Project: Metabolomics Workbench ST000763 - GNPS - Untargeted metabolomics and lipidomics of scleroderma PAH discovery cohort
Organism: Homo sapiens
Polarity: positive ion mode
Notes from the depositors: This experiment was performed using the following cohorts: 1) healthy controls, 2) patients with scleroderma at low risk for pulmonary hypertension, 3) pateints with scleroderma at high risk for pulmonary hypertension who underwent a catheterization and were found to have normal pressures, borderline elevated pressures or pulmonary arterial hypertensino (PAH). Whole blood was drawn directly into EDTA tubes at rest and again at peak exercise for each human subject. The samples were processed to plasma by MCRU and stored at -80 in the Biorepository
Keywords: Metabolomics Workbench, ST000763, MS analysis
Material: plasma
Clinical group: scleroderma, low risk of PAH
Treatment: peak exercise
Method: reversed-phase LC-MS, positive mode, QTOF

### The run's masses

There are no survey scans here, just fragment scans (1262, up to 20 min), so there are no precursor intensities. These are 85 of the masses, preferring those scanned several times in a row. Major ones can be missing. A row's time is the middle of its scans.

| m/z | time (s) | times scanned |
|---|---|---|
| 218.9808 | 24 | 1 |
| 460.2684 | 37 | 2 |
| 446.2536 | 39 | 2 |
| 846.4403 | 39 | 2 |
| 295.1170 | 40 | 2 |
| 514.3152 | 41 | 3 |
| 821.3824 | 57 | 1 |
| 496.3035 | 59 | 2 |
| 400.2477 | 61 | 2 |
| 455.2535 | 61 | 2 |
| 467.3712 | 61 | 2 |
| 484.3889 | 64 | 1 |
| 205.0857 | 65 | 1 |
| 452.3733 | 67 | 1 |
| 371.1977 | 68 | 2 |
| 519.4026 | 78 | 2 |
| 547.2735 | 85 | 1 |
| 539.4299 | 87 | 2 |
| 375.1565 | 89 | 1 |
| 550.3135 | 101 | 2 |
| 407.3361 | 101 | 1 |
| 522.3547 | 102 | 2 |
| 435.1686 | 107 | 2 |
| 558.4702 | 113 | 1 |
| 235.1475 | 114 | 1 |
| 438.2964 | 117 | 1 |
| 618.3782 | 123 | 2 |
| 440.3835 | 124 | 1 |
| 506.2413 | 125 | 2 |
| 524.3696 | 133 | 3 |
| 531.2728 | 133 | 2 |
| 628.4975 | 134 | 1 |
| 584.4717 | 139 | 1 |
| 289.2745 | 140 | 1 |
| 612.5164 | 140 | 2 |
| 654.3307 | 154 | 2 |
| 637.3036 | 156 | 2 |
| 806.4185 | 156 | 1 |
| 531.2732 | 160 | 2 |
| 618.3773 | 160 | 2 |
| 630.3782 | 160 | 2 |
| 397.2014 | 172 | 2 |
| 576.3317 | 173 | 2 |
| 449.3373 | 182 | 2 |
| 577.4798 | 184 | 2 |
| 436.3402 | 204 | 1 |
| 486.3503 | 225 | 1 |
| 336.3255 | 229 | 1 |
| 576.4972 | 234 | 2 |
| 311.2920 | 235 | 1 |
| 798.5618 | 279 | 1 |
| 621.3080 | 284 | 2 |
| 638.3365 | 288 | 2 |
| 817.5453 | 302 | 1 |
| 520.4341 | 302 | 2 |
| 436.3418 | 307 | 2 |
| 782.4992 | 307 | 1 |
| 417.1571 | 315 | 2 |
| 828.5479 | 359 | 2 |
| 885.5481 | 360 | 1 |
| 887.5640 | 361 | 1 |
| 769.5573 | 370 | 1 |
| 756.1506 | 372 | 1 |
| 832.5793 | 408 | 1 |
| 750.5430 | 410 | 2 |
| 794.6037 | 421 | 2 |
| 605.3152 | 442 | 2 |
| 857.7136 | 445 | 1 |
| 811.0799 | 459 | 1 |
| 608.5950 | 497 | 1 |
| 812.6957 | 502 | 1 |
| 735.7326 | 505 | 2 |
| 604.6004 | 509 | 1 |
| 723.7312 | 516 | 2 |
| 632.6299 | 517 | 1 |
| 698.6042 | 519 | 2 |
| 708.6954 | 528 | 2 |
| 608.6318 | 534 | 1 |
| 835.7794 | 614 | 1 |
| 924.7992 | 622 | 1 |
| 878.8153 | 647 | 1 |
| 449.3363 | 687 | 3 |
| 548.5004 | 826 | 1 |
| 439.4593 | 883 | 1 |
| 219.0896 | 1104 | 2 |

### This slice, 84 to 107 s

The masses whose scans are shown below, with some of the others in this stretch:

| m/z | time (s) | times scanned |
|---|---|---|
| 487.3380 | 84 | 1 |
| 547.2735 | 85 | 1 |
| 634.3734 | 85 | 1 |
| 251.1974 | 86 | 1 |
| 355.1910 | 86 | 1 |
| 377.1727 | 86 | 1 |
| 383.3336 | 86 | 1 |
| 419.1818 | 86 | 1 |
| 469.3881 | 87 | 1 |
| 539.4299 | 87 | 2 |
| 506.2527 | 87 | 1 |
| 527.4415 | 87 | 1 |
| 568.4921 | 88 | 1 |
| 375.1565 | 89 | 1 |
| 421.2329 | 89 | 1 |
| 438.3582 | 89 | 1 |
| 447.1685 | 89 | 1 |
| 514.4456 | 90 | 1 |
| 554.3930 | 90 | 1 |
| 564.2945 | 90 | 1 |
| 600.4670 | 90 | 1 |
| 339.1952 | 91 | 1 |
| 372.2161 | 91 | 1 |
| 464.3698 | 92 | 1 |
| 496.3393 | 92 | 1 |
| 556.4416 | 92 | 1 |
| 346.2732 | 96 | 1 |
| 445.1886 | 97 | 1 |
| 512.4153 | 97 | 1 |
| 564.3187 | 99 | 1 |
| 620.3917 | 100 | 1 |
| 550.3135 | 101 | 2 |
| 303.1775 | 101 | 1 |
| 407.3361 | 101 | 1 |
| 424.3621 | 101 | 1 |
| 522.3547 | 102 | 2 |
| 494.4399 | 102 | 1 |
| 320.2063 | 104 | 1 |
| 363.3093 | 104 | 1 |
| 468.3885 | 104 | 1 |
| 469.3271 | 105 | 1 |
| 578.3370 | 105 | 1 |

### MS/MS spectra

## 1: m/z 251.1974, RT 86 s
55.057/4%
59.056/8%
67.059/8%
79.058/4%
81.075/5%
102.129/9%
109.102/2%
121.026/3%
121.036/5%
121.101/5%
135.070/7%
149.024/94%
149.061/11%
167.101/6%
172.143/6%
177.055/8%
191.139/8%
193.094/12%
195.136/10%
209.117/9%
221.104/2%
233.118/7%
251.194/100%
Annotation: Precursor loses C4H8 to 195.136. Fragments with one fitting formula: 102.129 C6H16N+.

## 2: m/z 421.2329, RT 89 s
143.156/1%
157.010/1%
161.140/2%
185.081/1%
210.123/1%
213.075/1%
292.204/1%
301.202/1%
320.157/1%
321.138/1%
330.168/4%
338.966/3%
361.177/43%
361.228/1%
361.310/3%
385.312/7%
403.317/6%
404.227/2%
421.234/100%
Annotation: Tentatively Tri(butoxyethyl)phosphate, CCCCOCCOP(=O)(OCCOCCCC)OCCOCCCC (C18H39O7P, [M+Na]+). Another ion of the same compound would help confirm this. Confidence 0.56.
Annotated peaks: 421.234: C18H39NaO7P+ (precursor) | 361.177: C15H31NaO6P+ loss of C3H8O

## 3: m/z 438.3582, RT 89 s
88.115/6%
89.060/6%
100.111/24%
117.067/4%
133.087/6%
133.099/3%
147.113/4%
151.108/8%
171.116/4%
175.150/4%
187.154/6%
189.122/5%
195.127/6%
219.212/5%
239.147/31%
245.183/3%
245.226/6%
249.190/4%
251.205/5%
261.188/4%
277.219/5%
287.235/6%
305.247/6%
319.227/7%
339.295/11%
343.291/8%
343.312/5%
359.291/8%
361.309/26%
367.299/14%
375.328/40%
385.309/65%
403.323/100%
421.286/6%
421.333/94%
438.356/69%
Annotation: Composition C26H48NO4+; not identified further. Confidence 0.96.
Annotated peaks: 438.356: C26H48NO4+ (precursor) | 421.333: C26H45O4+ loss of NH3 | 403.323: C26H43O3+ loss of H2O + NH3 | 385.309: C26H41O2+ loss of 2 H2O + NH3 | 375.328: C25H43O2+ loss of CH5NO2 | 367.299: C26H39O+ | 361.309: C24H41O2+ loss of C2H7NO2 | 339.295: C24H37N+• | 305.247: C20H33O2+ loss of C6H15NO2 | 277.219: C18H29O2+ loss of C8H19NO2 | 245.226: C18H29+ loss of C8H19NO4 | 219.212: C16H27+
Candidates for C26H44O4 [M+NH4]+, with the chance of each: Obeticholic acid, CCC1C(O)C2C3CCC(C(C)CCC(=O)O)C3(C)CCC2C2(C)CCC(O)CC12 (15%) | other (85%)

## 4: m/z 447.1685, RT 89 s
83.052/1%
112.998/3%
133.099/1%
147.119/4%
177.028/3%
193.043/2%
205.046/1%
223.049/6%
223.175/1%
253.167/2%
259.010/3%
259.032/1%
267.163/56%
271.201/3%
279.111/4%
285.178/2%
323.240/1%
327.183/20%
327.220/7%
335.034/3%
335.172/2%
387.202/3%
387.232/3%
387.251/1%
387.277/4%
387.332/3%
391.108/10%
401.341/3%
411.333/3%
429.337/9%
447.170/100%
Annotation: Precursor loses C4H8 to 391.108. Ranked ion formulas (unconfirmed): C21H27N4O5S+, score 0.12.

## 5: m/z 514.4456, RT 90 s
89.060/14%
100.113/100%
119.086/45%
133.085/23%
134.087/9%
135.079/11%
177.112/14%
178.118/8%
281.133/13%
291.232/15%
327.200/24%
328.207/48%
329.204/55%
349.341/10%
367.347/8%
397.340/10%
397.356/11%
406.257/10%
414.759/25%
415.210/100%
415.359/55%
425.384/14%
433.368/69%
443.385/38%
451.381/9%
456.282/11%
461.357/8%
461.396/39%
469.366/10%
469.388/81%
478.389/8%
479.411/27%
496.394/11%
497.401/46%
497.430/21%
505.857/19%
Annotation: Precursor loses H2O + NH3 to 479.411, C2H7N to 469.388. Fragments with one fitting formula: 119.086 C9H11+, 100.113 C6H14N+, 89.060 C4H9O2+.

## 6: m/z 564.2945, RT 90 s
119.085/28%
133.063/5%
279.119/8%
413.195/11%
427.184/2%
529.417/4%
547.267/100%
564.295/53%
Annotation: Ion formula probably C33H42NO7+. Confidence 0.57.
Annotated peaks: 564.295: C33H42NO7+ (precursor) | 547.267: C33H39O7+ loss of NH3 | 413.195: C24H29O6+ loss of C9H13NO | 279.119: C22H15+ | 119.085: C9H11+

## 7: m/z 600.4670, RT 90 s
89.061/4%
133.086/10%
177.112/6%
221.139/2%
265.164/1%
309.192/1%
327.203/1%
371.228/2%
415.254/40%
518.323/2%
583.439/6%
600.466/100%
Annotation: [M+NH4]+ of C30H62O10; a weak lead is Polidocanol, CCCCCCCCCCCCOCCOCCOCCOCCOCCOCCOCCOCCOCCO or something close to it. Confidence 0.65. Likely class: Organooxygen compounds.
Annotated peaks: 600.466: C30H66NO10+ (precursor) | 583.439: C30H63O10+ loss of NH3 | 415.254: C18H39O10+ loss of C12H27N | 371.228: C16H35O9+ | 221.139: C10H21O5+ | 177.112: C8H17O4+ | 133.086: C6H13O3+

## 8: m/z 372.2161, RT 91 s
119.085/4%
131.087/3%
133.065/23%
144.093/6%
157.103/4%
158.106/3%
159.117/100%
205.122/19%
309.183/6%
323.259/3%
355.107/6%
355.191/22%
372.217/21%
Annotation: Likely formula C22H26O4 ([M+NH4]+, ion C22H30NO4+). Confidence 0.94.
Annotated peaks: 372.217: C22H30NO4+ (precursor) | 355.191: C22H27O4+ loss of NH3 | 205.122: C13H17O2+ loss of C9H13NO2 | 159.117: C12H15+ | 133.065: C9H9O+

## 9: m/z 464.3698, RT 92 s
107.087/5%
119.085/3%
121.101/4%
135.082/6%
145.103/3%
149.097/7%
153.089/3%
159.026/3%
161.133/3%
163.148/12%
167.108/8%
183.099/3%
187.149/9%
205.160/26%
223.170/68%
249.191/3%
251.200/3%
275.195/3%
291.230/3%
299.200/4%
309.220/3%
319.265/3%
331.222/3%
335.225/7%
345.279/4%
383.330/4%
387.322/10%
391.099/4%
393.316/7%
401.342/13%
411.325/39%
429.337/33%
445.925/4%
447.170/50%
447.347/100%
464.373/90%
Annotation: Ion formula probably C28H50NO4+. This scan alone may not settle the call. Confidence 0.52.
Annotated peaks: 464.373: C28H50NO4+ (precursor) | 447.347: C28H47O4+ loss of NH3 | 429.337: C28H45O3+ loss of H2O + NH3 | 411.325: C28H43O2+ loss of 2 H2O + NH3 | 401.342: C27H45O2+ loss of CH5NO2 | 393.316: C28H41O+ | 223.170: C14H23O2+ | 205.160: C14H21O+ | 187.149: C14H19+ | 163.148: C12H19+ | 149.097: C10H13O+ | 121.101: C9H13+

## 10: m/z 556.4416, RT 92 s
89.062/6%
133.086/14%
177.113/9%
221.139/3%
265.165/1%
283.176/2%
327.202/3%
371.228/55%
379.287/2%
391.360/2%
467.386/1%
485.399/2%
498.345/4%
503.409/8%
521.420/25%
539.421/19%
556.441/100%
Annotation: [M+NH4]+ of C28H58O9; a weak lead is Octaethylene glycol monododecyl ether, CCCCCCCCCCCCOCCOCCOCCOCCOCCOCCOCCOCCO or something close to it. Confidence 0.60.
Annotated peaks: 556.441: C28H62NO9+ (precursor) | 391.360: C26H47O2+ | 371.228: C16H35O9+ loss of C12H27N | 327.202: C14H31O8+ | 221.139: C10H21O5+ | 177.113: C8H17O4+ | 133.086: C6H13O3+

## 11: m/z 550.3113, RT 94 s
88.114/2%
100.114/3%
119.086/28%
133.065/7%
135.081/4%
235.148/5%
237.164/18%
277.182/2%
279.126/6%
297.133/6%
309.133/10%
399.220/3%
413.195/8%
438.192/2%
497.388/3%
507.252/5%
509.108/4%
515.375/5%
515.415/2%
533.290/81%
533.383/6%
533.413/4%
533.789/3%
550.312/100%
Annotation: Fragments with one fitting formula: 119.086 C9H11+. Ranked ion formulas (unconfirmed): C26H49NO9P+, score 0.19.

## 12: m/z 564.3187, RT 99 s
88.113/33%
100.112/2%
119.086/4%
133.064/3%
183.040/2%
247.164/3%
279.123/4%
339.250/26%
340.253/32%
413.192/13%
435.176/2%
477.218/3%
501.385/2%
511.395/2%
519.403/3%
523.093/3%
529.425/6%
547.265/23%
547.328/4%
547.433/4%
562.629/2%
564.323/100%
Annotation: Fragments with one fitting formula: 119.086 C9H11+, 100.112 C6H14N+, 88.113 C5H14N+.

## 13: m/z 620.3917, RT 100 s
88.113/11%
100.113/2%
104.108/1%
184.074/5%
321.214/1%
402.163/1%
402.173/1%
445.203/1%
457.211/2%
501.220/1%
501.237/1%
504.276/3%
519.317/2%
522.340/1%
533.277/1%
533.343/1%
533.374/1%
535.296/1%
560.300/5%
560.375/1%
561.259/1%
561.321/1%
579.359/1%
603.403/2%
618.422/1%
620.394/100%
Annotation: Ion formula probably C31H59NO9P+.

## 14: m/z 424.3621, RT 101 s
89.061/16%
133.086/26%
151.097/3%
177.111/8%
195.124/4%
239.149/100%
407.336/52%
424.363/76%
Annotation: [M+NH4]+ of C22H46O6; probably Laureth-5, CCCCCCCCCCCCOCCOCCOCCOCCOCCO or a near isomer. Confidence 0.78.
Annotated peaks: 424.363: C22H50NO6+ (precursor) | 407.336: C22H47O6+ loss of NH3 | 239.149: C10H23O6+ loss of C12H27N | 195.124: C8H19O5+

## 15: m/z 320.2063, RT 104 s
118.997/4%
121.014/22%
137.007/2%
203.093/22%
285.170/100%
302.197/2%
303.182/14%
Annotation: The ion is best explained as C15H30NO6+.
Annotated peaks: 303.182: C15H27O6+ loss of NH3 | 285.170: C15H25O5+ loss of H2O + NH3 | 121.014: C3H5O5+ loss of C12H25NO

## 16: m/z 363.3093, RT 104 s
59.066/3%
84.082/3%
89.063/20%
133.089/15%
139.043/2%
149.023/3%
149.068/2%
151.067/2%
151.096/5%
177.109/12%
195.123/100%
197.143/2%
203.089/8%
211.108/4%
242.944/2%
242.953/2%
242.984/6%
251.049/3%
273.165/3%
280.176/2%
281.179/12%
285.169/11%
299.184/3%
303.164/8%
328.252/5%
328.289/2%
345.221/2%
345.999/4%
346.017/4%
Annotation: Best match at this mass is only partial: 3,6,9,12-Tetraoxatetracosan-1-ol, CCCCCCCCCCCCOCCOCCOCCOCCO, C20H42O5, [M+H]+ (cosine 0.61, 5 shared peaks).

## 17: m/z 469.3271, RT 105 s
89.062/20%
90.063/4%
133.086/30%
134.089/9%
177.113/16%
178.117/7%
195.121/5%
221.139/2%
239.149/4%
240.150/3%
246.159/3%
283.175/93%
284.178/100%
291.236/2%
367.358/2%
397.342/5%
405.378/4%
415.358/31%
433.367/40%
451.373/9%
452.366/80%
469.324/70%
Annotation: Ion formula probably C28H46NaO4+. The call may need more than this one scan.

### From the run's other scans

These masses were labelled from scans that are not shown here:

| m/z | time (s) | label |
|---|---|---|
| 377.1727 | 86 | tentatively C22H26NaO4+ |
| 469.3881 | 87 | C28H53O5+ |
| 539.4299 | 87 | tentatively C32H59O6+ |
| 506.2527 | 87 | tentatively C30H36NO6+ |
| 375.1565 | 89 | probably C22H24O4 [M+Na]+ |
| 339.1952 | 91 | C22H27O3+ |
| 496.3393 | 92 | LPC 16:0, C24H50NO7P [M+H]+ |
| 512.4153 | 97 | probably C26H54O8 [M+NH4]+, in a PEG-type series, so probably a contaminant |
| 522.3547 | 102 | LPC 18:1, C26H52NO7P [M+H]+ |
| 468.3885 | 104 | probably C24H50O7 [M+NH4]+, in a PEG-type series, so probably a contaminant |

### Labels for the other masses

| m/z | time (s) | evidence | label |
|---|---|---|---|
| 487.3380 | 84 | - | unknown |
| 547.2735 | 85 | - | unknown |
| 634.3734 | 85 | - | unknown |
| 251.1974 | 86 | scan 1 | unknown |
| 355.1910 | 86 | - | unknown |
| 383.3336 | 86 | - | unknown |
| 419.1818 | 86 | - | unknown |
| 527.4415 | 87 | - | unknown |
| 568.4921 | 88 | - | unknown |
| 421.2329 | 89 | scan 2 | tentatively Tri(butoxyethyl)phosphate, C18H39O7P [M+Na]+, usually a lab contaminant |
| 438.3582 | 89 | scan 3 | C26H48NO4+ |
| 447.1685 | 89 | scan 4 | unknown |
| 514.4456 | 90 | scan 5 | unknown |
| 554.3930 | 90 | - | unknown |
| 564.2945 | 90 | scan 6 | tentatively C33H42NO7+ |
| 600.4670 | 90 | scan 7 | tentatively Polidocanol or an isomer, C30H62O10 [M+NH4]+, usually a lab contaminant |
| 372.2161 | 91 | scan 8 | probably C22H26O4 [M+NH4]+ |
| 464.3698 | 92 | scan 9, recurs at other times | tentatively C28H50NO4+ (perhaps background, or a peak's tail) |
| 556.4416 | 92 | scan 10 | tentatively Octaethylene glycol monododecyl ether or an isomer, C28H58O9 [M+NH4]+, usually a lab contaminant |
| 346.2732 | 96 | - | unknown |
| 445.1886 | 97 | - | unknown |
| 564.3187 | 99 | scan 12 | unknown |
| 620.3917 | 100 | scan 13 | tentatively C31H59NO9P+ |
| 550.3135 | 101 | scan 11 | unknown |
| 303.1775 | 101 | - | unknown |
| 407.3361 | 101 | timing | probably [M+H]+ of the molecule that gives 424.3621 (likely Laureth-5 or an isomer), usually a lab contaminant |
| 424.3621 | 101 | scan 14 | likely Laureth-5 or an isomer, C22H46O6 [M+NH4]+, usually a lab contaminant |
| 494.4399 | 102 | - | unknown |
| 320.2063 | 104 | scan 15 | C15H30NO6+ |
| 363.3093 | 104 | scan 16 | unknown |
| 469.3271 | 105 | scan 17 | tentatively C28H46NaO4+ |
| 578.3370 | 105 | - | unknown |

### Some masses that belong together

- At 101 s, 2 masses probably come from one molecule, likely Laureth-5 or an isomer (C22H46O6), usually a lab contaminant: 424.3621 [M+NH4]+ and 407.3361 [M+H]+.